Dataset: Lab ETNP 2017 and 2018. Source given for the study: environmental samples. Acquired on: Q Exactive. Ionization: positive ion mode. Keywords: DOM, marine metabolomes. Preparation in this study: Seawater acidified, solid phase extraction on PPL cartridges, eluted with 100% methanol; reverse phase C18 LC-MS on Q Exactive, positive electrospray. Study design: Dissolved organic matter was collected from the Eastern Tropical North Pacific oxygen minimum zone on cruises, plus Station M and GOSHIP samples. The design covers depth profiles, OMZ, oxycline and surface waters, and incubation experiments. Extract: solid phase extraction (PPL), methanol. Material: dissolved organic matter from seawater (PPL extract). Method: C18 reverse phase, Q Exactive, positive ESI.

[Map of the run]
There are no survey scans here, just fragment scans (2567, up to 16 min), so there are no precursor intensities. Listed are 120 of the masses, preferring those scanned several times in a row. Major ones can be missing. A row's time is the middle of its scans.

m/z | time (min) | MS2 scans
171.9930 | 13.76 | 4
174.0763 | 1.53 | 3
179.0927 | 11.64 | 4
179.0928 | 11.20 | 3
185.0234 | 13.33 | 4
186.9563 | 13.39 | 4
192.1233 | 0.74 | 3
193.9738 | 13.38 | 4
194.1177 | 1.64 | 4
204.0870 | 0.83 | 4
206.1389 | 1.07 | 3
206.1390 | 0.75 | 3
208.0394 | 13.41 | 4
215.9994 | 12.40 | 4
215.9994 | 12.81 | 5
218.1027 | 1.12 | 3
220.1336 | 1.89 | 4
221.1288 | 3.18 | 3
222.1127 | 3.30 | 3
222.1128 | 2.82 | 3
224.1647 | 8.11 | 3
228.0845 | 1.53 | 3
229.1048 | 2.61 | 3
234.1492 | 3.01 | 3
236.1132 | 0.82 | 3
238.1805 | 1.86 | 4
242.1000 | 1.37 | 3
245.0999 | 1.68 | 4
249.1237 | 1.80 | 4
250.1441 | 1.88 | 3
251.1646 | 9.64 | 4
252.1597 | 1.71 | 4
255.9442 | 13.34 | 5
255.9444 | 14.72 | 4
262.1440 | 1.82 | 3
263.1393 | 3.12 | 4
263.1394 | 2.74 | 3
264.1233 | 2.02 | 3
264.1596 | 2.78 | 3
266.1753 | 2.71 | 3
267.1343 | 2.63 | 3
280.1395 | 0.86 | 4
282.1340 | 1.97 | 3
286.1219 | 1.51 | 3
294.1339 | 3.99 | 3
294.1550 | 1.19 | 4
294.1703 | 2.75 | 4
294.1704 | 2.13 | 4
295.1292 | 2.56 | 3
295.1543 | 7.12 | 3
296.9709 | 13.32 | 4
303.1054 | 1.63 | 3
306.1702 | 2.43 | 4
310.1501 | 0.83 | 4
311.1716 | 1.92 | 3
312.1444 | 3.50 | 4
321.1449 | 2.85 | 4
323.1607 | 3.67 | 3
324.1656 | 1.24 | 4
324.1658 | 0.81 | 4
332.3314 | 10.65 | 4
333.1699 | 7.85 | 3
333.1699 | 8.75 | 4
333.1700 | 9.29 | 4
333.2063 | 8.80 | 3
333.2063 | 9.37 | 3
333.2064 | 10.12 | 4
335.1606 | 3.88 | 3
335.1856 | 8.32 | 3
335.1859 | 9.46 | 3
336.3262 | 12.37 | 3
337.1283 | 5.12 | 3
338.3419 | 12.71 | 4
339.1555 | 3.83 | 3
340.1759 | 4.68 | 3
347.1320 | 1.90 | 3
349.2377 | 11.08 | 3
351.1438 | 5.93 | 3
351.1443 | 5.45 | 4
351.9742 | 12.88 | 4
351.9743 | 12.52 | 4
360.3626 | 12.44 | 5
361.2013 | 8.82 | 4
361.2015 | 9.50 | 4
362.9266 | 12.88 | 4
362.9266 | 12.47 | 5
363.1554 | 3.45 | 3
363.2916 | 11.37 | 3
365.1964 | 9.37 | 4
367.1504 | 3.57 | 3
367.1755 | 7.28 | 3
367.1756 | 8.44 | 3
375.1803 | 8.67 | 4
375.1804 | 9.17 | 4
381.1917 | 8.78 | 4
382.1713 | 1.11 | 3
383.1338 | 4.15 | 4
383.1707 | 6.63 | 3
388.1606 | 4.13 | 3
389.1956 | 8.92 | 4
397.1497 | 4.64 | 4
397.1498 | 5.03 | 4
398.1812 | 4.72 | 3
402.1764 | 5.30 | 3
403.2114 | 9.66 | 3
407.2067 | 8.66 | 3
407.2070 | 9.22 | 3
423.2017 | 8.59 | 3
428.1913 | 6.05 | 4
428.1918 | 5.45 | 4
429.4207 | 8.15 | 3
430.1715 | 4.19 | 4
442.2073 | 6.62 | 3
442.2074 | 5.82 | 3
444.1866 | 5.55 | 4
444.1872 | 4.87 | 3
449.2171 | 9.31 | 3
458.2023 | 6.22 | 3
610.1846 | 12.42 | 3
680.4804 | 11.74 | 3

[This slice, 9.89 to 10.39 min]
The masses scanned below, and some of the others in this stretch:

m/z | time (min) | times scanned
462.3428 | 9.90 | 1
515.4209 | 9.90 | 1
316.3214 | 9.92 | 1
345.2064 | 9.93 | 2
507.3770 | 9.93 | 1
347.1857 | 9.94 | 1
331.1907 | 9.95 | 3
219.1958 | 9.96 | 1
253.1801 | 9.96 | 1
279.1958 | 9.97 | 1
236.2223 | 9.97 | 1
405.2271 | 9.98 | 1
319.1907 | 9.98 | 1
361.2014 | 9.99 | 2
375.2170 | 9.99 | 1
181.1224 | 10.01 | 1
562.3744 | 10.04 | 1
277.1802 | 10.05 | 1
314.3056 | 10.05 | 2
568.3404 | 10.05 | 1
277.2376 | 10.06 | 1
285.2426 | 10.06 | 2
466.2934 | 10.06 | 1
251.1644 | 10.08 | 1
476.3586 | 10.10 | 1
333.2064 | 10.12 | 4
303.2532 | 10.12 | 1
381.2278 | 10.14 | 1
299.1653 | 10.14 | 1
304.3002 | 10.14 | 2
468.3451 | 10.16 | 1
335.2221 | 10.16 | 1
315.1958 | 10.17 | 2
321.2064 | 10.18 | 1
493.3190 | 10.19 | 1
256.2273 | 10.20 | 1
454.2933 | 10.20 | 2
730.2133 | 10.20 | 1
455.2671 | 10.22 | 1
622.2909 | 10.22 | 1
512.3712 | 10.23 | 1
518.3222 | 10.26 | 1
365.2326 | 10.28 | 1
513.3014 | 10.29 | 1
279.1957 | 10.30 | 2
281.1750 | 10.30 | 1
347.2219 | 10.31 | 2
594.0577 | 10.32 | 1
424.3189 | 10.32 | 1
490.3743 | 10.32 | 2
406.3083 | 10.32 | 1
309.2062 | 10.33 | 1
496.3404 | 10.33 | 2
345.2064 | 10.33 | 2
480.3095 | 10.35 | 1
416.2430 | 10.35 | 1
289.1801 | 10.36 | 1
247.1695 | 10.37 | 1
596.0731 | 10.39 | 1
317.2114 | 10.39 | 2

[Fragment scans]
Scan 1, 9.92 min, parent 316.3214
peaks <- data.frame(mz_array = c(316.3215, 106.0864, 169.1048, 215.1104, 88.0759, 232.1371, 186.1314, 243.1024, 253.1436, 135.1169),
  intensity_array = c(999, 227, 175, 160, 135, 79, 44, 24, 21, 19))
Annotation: Ion formula probably C19H42NO2+. This scan alone may not settle the call.

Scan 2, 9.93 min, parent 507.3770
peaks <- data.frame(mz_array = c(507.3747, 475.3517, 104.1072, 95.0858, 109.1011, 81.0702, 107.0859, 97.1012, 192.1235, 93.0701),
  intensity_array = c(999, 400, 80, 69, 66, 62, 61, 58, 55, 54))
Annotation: Ion formula probably C27H52N2NaO5+. This scan alone may not settle the call.
Peaks:
81.0702 C6H9+
93.0701 C7H9+
95.0858 C7H11+
97.1012 C7H13+
104.1072 C5H14NO+
107.0859 C8H11+
109.1011 C8H13+
192.1235 C8H18NO4+
475.3517 C26H48N2NaO4+ (CH4O lost)
507.3747 precursor

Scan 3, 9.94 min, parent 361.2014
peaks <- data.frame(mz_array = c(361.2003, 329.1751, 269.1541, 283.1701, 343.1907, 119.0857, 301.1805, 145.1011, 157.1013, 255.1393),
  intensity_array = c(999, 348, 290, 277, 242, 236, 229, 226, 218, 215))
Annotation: Ion formula C21H29O5+; adduct and structure open.
Peaks:
119.0857 C9H11+
145.1011 C11H13+
157.1013 C12H13+
255.1393 C17H19O2+ (C4H10O3 lost)
269.1541 C18H21O2+ (C3H8O3 lost)
283.1701 C19H23O2+ (C2H6O3 lost)
301.1805 C19H25O3+ (C2H4O2 lost)
329.1751 C20H25O4+ (CH4O lost)
343.1907 C21H27O4+ (H2O lost)
361.2003 precursor

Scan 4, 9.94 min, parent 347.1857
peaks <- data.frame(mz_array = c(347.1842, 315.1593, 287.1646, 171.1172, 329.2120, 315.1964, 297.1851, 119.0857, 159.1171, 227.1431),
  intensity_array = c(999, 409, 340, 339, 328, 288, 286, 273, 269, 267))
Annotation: Ion formula C20H27O5+; adduct and structure open.
Peaks:
119.0857 C9H11+
159.1171 C12H15+ (C8H12O5 lost)
171.1172 C13H15+ (C7H12O5 lost)
227.1431 C16H19O+ (C4H8O4 lost)
287.1646 C18H23O3+ (C2H4O2 lost)
315.1593 C19H23O4+ (CH4O lost)
347.1842 precursor

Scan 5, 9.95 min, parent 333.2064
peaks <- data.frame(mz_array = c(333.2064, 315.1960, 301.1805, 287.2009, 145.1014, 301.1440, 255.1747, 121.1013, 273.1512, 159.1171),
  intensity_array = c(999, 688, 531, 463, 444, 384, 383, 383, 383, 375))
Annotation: Ion formula C20H29O4+; adduct and structure open.
Peaks:
121.1013 C9H13+
145.1014 C11H13+ (C9H16O4 lost)
159.1171 C12H15+ (C8H14O4 lost)
255.1747 C18H23O+ (C2H6O3 lost)
287.2009 C19H27O2+ (CH2O2 lost)
301.1805 C19H25O3+ (CH4O lost)
315.1960 C20H27O3+ (H2O lost)
333.2064 precursor

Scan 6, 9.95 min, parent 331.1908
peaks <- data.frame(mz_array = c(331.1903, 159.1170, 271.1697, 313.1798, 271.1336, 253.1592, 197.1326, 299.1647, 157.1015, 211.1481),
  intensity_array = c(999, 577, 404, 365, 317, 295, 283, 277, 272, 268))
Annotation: Ion formula C20H27O4+; adduct and structure open.
Peaks:
157.1015 C12H13+ (C8H14O4 lost)
159.1170 C12H15+ (C8H12O4 lost)
197.1326 C15H17+ (C5H10O4 lost)
211.1481 C16H19+ (C4H8O4 lost)
253.1592 C18H21O+ (C2H6O3 lost)
271.1336 C17H19O3+ (C3H8O lost)
271.1697 C18H23O2+ (C2H4O2 lost)
299.1647 C19H23O3+ (CH4O lost)
313.1798 C20H25O3+ (H2O lost)
331.1903 precursor

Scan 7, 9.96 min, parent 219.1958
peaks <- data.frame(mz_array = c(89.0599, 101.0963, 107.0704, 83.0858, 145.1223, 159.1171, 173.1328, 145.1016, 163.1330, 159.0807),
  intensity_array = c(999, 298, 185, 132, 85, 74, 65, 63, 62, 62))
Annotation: [M+H]+ of C12H26O3; a weak lead is 1-[2-(2-butoxyethoxy)ethoxy]butane, CCCCOCCOCCOCCCC or something close to it.
Peaks:
83.0858 C6H11+
101.0963 C6H13O+ (C6H14O2 lost)
107.0704 C4H11O3+ (C8H16 lost)
145.1223 C8H17O2+ (C4H10O lost)
163.1330 C8H19O3+ (C4H8 lost)

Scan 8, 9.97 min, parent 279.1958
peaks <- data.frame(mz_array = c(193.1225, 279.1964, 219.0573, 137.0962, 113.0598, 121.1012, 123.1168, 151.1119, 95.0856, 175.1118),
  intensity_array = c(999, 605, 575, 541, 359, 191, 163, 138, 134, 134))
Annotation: Ion formula C17H27O3+; adduct and structure open.
Peaks:
95.0856 C7H11+ (C10H16O3 lost)
113.0598 C6H9O2+ (C11H18O lost)
121.1012 C9H13+ (C8H14O3 lost)
123.1168 C9H15+ (C8H12O3 lost)
137.0962 C9H13O+ (C8H14O2 lost)
151.1119 C10H15O+ (C7H12O2 lost)
175.1118 C12H15O+ (C5H12O2 lost)
193.1225 C12H17O2+ (C5H10O lost)
279.1964 precursor

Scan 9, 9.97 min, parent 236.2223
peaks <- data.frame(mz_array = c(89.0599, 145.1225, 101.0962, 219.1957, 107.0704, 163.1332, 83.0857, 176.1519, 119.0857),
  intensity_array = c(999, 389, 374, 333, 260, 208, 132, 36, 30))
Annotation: Appears at about the same time as scan 7, and together they fit one molecule, C12H26O3, as [M+H]+ there and [M+NH4]+ here. Likely 1-[2-(2-butoxyethoxy)ethoxy]butane, CCCCOCCOCCOCCCC (C12H26O3, [M+NH4]+).
Peaks:
83.0857 C6H11+
101.0962 C6H13O+ (piece *CCOCCCC)
107.0704 C4H11O3+ (C8H19N lost)
163.1332 C8H19O3+ (piece *OCCOCCOCCCC)
219.1957 C12H27O3+ (NH3 lost)
Possible structures for C12H26O3 [M+NH4]+ (probability):
1-[2-(2-butoxyethoxy)ethoxy]butane, CCCCOCCOCCOCCCC (80%)
not listed (20%)

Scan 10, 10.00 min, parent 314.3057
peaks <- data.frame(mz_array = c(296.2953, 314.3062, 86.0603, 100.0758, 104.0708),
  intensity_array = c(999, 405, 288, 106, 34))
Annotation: Ion C19H40NO2+, likely [M+H]+ of C19H39NO2; structure open.
Peaks:
86.0603 C4H8NO+
100.0758 C5H10NO+
296.2953 C19H38NO+ (H2O lost)
314.3062 precursor

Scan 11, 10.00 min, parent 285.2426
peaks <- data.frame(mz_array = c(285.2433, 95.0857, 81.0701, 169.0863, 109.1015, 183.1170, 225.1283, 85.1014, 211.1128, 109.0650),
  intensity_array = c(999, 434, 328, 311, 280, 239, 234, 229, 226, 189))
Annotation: Ion formula C17H33O3+; adduct and structure open.
Peaks:
81.0701 C6H9+
85.1014 C6H13+
95.0857 C7H11+ (C10H22O3 lost)
109.0650 C7H9O+
109.1015 C8H13+ (C9H20O3 lost)
285.2433 precursor

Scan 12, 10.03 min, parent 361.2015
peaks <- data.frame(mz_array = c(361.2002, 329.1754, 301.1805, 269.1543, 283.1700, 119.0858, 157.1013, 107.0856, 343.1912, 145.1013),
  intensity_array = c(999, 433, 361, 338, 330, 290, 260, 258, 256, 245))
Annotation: Ion formula C21H29O5+; adduct and structure open.
Peaks:
107.0856 C8H11+
119.0858 C9H11+
145.1013 C11H13+
157.1013 C12H13+
269.1543 C18H21O2+ (C3H8O3 lost)
283.1700 C19H23O2+ (C2H6O3 lost)
301.1805 C19H25O3+ (C2H4O2 lost)
329.1754 C20H25O4+ (CH4O lost)
343.1912 C21H27O4+ (H2O lost)
361.2002 precursor

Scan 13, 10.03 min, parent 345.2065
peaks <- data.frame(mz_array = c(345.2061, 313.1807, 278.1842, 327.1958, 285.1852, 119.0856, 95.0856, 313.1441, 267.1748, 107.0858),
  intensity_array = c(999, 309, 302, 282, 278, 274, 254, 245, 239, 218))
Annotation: Ion formula C21H29O4+; adduct and structure open.
Peaks:
95.0856 C7H11+
107.0858 C8H11+
119.0856 C9H11+
267.1748 C19H23O+ (C2H6O3 lost)
285.1852 C19H25O2+ (C2H4O2 lost)
313.1807 C20H25O3+ (CH4O lost)
327.1958 C21H27O3+ (H2O lost)
345.2061 precursor

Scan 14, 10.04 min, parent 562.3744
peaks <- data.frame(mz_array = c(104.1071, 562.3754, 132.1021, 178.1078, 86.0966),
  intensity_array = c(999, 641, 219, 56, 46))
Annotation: Ion formula probably C32H52NO7+. Likely class: Glycerolipids.
Peaks:
86.0966 C5H12N+
104.1071 C5H14NO+
132.1021 C6H14NO2+
178.1078 C7H16NO4+
562.3754 precursor

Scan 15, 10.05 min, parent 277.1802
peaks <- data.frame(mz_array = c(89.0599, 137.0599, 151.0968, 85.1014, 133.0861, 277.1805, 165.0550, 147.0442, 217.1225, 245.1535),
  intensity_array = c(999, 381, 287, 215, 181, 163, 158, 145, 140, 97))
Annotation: Ion C17H25O3+, likely [M+H]+ of C17H24O3; structure open.
Peaks:
85.1014 C6H13+ (C11H12O3 lost)
137.0599 C8H9O2+ (C9H16O lost)
147.0442 C9H7O2+ (C8H18O lost)
165.0550 C9H9O3+ (C8H16 lost)
217.1225 C14H17O2+ (C3H8O lost)
245.1535 C16H21O2+ (CH4O lost)
277.1805 precursor

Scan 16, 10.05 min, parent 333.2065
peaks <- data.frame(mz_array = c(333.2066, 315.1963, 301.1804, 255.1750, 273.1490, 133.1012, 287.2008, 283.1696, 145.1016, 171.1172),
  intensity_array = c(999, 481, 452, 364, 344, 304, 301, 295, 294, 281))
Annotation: Ion formula C20H29O4+; adduct and structure open.
Peaks:
133.1012 C10H13+
145.1016 C11H13+ (C9H16O4 lost)
171.1172 C13H15+ (C7H14O4 lost)
255.1750 C18H23O+ (C2H6O3 lost)
273.1490 C17H21O3+ (C3H8O lost)
283.1696 C19H23O2+
287.2008 C19H27O2+ (CH2O2 lost)
301.1804 C19H25O3+ (CH4O lost)
315.1963 C20H27O3+ (H2O lost)
333.2066 precursor

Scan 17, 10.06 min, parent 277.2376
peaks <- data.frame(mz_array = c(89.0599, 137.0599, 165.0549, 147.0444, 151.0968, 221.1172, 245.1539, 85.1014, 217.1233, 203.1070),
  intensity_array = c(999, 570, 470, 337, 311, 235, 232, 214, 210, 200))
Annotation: [M+H]+ of C15H32O4; a weak lead is 2-[2-(2-nonoxyethoxy)ethoxy]ethanol, CCCCCCCCCOCCOCCOCCO or something close to it.

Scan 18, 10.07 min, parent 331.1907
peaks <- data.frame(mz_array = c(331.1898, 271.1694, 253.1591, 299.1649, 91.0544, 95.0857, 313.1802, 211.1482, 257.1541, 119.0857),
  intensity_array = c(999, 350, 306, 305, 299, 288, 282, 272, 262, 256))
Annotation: Ion formula C20H27O4+; adduct and structure open.
Peaks:
91.0544 C7H7+
95.0857 C7H11+
119.0857 C9H11+
211.1482 C16H19+ (C4H8O4 lost)
253.1591 C18H21O+ (C2H6O3 lost)
257.1541 C17H21O2+ (C3H6O2 lost)
271.1694 C18H23O2+ (C2H4O2 lost)
299.1649 C19H23O3+ (CH4O lost)
313.1802 C20H25O3+ (H2O lost)
331.1898 precursor

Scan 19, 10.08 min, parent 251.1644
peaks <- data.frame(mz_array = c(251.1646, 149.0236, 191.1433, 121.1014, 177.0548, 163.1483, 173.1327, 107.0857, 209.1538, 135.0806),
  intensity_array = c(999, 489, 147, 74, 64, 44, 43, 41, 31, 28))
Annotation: Ion C15H23O3+, likely [M+H]+ of C15H22O3; structure open.

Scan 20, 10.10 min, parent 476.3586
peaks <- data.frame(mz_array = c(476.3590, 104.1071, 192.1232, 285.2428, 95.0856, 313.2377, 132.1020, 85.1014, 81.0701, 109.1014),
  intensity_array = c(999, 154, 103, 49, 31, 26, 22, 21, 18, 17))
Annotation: Ion formula probably C25H50NO7+.
Peaks:
81.0701 C6H9+
85.1014 C6H13+
95.0856 C7H11+
104.1071 C5H14NO+
109.1014 C8H13+
132.1020 C6H14NO2+
192.1232 C8H18NO4+
285.2428 C17H33O3+ (C8H17NO4 lost)
313.2377 C18H33O4+ (C7H17NO3 lost)
476.3590 precursor
Possible structures for C25H49NO7 [M+H]+ (probability):
CCCCCCCCCCCCCC(=O)OCC(O)COCC(OCC[N+](C)(C)C)C(=O)[O-] (in silico) (15%)
not listed (85%)

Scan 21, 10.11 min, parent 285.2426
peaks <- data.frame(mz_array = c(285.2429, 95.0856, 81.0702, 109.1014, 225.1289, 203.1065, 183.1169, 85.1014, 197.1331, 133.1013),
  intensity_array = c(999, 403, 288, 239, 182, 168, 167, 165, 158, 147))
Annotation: Ion formula probably C17H33O3+. This scan alone may not settle the call.
Peaks:
81.0702 C6H9+
85.1014 C6H13+
95.0856 C7H11+ (C10H22O3 lost)
109.1014 C8H13+ (C9H20O3 lost)
133.1013 C10H13+
285.2429 precursor

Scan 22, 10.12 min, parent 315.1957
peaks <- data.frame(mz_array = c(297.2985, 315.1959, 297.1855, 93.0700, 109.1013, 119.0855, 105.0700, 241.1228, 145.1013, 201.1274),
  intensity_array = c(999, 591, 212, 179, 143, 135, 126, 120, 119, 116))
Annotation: Ion formula C20H27O3+; adduct and structure open.
Peaks:
93.0700 C7H9+
105.0700 C8H9+
109.1013 C8H13+
119.0855 C9H11+ (C11H16O3 lost)
145.1013 C11H13+ (C9H14O3 lost)
201.1274 C14H17O+ (C6H10O2 lost)
241.1228 C16H17O2+ (C4H10O lost)
297.1855 C20H25O2+ (H2O lost)
315.1959 precursor

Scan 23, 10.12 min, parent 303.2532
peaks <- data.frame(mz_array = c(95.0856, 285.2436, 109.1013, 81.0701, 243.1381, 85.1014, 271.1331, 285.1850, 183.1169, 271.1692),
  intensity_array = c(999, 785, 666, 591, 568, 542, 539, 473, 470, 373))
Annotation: Tentatively the lipid MG 14:0 (C17H34O4, [M+H]+).
Peaks:
81.0701 C6H9+
85.1014 C6H13+
95.0856 C7H11+
109.1013 C8H13+
285.2436 C17H33O3+ (H2O lost)

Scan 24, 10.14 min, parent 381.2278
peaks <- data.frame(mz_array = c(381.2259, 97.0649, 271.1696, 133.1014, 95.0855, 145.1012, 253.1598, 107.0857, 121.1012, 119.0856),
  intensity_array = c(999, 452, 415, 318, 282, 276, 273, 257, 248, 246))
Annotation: Ion C21H33O6+, likely [M+H]+ of C21H32O6; structure open.
Peaks:
95.0855 C7H11+
97.0649 C6H9O+
107.0857 C8H11+
119.0856 C9H11+
121.1012 C9H13+
133.1014 C10H13+
145.1012 C11H13+
253.1598 C18H21O+
271.1696 C18H23O2+
381.2259 precursor

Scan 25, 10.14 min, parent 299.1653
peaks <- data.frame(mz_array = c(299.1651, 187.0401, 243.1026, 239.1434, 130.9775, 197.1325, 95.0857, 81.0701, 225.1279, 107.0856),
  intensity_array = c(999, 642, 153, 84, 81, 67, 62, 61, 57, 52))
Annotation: Reads as calcium adduct ion (CaC14H26N3Na+).

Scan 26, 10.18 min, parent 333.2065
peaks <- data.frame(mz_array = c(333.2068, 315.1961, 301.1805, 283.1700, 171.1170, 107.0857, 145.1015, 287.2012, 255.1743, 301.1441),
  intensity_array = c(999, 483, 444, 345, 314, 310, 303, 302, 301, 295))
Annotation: Ion formula C20H29O4+; adduct and structure open.
Peaks:
107.0857 C8H11+
145.1015 C11H13+ (C9H16O4 lost)
171.1170 C13H15+ (C7H14O4 lost)
255.1743 C18H23O+ (C2H6O3 lost)
283.1700 C19H23O2+
287.2012 C19H27O2+ (CH2O2 lost)
301.1805 C19H25O3+ (CH4O lost)
315.1961 C20H27O3+ (H2O lost)
333.2068 precursor

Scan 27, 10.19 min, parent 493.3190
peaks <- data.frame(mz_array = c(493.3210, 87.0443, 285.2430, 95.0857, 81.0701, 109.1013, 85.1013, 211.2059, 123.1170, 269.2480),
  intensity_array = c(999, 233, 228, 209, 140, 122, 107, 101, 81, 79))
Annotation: Ranked ion formulas (unconfirmed): C25H49O7S+ 0.70. Top candidate: [M+H]+ of C25H48O7S. If C25H49O7S+: fragments: 285.2430 C17H33O3+, 269.2480 C17H33O2+, 211.2059 C14H27O+, 123.1170 C9H15+, 109.1013 C8H13+, 95.0857 C7H11+, 87.0443 C4H7O2+, 85.1013 C6H13+, 81.0701 C6H9+. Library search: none.

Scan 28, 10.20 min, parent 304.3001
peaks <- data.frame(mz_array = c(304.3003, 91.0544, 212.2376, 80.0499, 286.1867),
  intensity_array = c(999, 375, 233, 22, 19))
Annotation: [M]+ of C21H38N: Benzododecinium, CCCCCCCCCCCC[N+](C)(C)Cc1ccccc1, or an isomer much like it. Likely class: Benzene and substituted derivatives.
Peaks:
80.0499 C5H6N+
91.0544 C7H7+
212.2376 C14H30N+ (C7H8 lost)
304.3003 precursor

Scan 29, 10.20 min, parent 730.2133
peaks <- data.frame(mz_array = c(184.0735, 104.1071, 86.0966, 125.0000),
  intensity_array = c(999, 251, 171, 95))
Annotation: By mass alone: 104.1071 C5H14NO+, 86.0966 C5H12N+. Possible markers: 104.1071 (choline). Ranked ion formulas (unconfirmed): C36H37NNaO14+ 0.09. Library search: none.

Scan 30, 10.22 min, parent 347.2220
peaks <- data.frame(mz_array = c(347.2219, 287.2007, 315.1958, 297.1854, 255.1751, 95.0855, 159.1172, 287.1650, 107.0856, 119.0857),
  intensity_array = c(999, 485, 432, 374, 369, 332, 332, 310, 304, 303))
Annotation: Ion formula C21H31O4+; adduct and structure open.
Peaks:
95.0855 C7H11+
107.0856 C8H11+
119.0857 C9H11+
159.1172 C12H15+ (C9H16O4 lost)
255.1751 C18H23O+ (C3H8O3 lost)
287.1650 C18H23O3+ (C3H8O lost)
287.2007 C19H27O2+ (C2H4O2 lost)
297.1854 C20H25O2+
315.1958 C20H27O3+ (CH4O lost)
347.2219 precursor

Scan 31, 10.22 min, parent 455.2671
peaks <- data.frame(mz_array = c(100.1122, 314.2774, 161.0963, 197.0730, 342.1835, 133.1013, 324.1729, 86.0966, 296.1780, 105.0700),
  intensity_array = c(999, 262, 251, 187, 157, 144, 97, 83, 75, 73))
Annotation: By mass alone: 133.1013 C10H13+, 105.0700 C8H9+, 100.1122 C6H14N+, 86.0966 C5H12N+. No confident formula. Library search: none.

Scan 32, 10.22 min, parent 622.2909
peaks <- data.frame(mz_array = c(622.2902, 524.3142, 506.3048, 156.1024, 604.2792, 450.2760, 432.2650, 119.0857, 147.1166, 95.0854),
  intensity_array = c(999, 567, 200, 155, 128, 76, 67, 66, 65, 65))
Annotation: Neutral losses: H3PO4 to 524.3142. By mass alone: 156.1024 C8H14NO2+, 147.1166 C11H15+, 119.0857 C9H11+, 95.0854 C7H11+. Ranked ion formulas (unconfirmed): C33H46NNaO7P+ 0.39. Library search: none.

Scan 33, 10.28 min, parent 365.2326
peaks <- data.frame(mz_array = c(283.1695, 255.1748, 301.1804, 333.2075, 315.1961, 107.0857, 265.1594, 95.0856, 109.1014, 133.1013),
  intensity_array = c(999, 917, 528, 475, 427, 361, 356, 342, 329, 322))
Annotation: Ion C21H33O5+, likely [M+H]+ of C21H32O5; structure open.
Peaks:
95.0856 C7H11+
107.0857 C8H11+
109.1014 C8H13+
133.1013 C10H13+
255.1748 C18H23O+
265.1594 C19H21O+
283.1695 C19H23O2+
301.1804 C19H25O3+
315.1961 C20H27O3+
333.2075 C20H29O4+ (CH4O lost)

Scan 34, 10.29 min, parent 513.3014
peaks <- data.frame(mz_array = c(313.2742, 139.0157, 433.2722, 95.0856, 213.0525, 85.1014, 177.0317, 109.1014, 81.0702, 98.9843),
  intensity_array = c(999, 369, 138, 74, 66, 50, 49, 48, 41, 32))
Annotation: By mass alone: 95.0856 C7H11+. Ranked ion formulas (unconfirmed): C29H46NaO4S+ 0.09. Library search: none.

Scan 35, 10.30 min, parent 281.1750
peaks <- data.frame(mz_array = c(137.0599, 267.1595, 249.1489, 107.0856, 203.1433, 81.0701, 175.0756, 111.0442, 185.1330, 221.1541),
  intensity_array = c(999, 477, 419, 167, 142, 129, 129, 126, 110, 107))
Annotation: Ion C16H25O4+, likely [M+H]+ of C16H24O4; structure open.
Peaks:
81.0701 C6H9+
107.0856 C8H11+ (C8H14O4 lost)
111.0442 C6H7O2+ (C10H18O2 lost)
137.0599 C8H9O2+ (C8H16O2 lost)
185.1330 C14H17+
203.1433 C14H19O+ (C2H6O3 lost)
221.1541 C14H21O2+ (C2H4O2 lost)
249.1489 C15H21O3+ (CH4O lost)
267.1595 C15H23O4+ (CH2 lost)

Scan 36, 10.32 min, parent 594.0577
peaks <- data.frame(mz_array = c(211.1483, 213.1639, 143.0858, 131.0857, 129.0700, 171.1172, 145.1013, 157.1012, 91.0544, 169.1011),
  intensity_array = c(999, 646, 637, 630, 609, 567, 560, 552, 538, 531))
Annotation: By mass alone: 171.1172 C13H15+, 169.1011 C13H13+, 157.1012 C12H13+, 145.1013 C11H13+, 143.0858 C11H11+, 131.0857 C10H11+, 129.0700 C10H9+, 91.0544 C7H7+. Possible markers: 91.0544 (benzyl or tropylium). No confident formula. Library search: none.

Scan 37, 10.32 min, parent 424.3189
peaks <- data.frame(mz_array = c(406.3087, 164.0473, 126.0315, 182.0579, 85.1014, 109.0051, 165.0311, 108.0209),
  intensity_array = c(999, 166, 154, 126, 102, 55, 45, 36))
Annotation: Ion C21H47NO5P+, likely [M+H]+ of C21H46NO5P; structure open.
Peaks:
85.1014 C6H13+
109.0051 C2H6O3P+
126.0315 C2H9NO3P+
164.0473 C5H11NO3P+
165.0311 C5H10O4P+
182.0579 C5H13NO4P+
406.3087 C21H45NO4P+ (H2O lost)
Possible structures for C21H46NO5P [M+H]+ (probability):
CCCCCCCCCCCCCCCCOCC(O)COP(=O)(O)CCN (in silico) (17%)
not listed (83%)

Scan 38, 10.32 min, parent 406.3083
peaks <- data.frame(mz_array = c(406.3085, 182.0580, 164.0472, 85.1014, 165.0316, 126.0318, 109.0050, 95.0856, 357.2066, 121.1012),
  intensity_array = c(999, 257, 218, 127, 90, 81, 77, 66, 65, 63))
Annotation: Elutes with scan 37, and together they fit one molecule, C21H46NO5P, as [M+H]+ there and [M+H-H2O]+ here. The ion is then C21H45NO4P+.
Peaks:
85.1014 C6H13+
95.0856 C7H11+
109.0050 C2H6O3P+
121.1012 C9H13+
126.0318 C2H9NO3P+
164.0472 C5H11NO3P+
165.0316 C5H10O4P+
182.0580 C5H13NO4P+
406.3085 precursor

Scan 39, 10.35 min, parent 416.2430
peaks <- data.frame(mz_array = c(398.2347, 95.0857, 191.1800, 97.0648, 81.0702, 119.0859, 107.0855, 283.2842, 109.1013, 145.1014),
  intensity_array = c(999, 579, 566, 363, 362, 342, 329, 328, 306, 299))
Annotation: By mass alone: 145.1014 C11H13+, 119.0859 C9H11+, 109.1013 C8H13+, 107.0855 C8H11+, 97.0648 C6H9O+, 95.0857 C7H11+, 81.0702 C6H9+. No confident formula. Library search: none.

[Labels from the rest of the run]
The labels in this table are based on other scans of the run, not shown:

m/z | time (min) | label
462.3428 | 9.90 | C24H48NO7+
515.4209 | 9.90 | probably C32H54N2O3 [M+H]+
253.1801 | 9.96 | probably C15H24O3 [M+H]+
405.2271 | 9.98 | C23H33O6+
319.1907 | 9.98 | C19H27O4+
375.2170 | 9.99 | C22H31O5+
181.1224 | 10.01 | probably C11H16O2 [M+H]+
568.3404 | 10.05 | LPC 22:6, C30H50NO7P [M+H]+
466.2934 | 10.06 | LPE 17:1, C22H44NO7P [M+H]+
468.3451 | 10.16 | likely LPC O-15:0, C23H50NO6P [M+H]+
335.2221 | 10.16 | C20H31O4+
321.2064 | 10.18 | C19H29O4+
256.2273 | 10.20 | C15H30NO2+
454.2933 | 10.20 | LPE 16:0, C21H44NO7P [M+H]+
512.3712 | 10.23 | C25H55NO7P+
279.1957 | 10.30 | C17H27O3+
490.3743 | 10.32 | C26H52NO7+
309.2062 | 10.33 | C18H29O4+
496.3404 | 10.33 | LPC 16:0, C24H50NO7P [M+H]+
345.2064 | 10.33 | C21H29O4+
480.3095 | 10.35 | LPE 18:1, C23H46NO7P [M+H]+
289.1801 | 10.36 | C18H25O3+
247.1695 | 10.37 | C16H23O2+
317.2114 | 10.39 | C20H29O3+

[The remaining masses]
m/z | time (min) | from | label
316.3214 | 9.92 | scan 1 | tentatively C19H42NO2+
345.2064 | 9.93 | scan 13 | C21H29O4+
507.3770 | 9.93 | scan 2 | tentatively C27H52N2NaO5+
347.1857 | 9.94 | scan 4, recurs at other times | C20H27O5+ (perhaps background, or a peak's tail)
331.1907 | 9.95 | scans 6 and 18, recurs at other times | C20H27O4+ (perhaps background, or a peak's tail)
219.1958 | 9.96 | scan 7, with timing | probably [M+H]+ of the molecule that gives 236.2223 (likely 1-[2-(2-butoxyethoxy)ethoxy]butane), usually a lab contaminant
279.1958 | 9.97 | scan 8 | C17H27O3+
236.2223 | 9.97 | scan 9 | likely 1-[2-(2-butoxyethoxy)ethoxy]butane, C12H26O3 [M+NH4]+, usually a lab contaminant
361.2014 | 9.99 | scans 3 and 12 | C21H29O5+
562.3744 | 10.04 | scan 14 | tentatively C32H52NO7+
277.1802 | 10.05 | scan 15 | probably C17H24O3 [M+H]+
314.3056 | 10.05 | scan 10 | probably C19H39NO2 [M+H]+
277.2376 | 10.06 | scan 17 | tentatively 2-[2-(2-nonoxyethoxy)ethoxy]ethanol or an isomer, C15H32O4 [M+H]+, usually a lab contaminant
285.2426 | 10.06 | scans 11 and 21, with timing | probably [M+H-H2O]+ of the molecule that gives 303.2532 (tentatively MG 14:0)
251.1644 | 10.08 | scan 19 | probably C15H22O3 [M+H]+
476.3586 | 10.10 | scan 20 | tentatively C25H50NO7+
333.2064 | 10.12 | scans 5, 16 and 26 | C20H29O4+
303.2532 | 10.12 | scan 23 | tentatively MG 14:0, C17H34O4 [M+H]+
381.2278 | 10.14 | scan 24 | probably C21H32O6 [M+H]+
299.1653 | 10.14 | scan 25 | probably a calcium adduct ion
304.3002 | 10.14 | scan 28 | Benzododecinium or an isomer, C21H38N [M]+, usually a lab contaminant
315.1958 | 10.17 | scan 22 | C20H27O3+
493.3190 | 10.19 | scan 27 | unlabelled
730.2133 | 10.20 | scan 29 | unlabelled
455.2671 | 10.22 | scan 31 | unlabelled
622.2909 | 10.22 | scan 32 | unlabelled
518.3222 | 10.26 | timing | probably [M+Na]+ of the molecule that gives 496.3404 (LPC 16:0)
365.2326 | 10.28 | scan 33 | probably C21H32O5 [M+H]+
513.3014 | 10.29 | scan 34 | unlabelled
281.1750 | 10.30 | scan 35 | probably C16H24O4 [M+H]+
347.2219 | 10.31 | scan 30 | C21H31O4+
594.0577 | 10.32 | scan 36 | unlabelled
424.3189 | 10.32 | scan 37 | probably C21H46NO5P [M+H]+
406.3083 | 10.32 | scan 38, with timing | probably [M+H-H2O]+ of the molecule that gives 424.3189 (C21H46NO5P)
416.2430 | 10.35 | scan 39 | unlabelled
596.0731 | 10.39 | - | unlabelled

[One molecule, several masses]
- At 9.97 min, 2 masses probably come from one molecule, likely 1-[2-(2-butoxyethoxy)ethoxy]butane (C12H26O3), usually a lab contaminant: 236.2223 [M+NH4]+ and 219.1958 [M+H]+.
- At 10.12 min, 2 masses probably come from one molecule, tentatively MG 14:0 (C17H34O4): 303.2532 [M+H]+ and 285.2426 [M+H-H2O]+.
- At 10.32 min, 2 masses probably come from one molecule, C21H46NO5P: 424.3189 [M+H]+ and 406.3083 [M+H-H2O]+.
- At 10.33 min, 2 masses probably come from one molecule, LPC 16:0 (C24H50NO7P): 496.3404 [M+H]+ and 518.3222 [M+Na]+.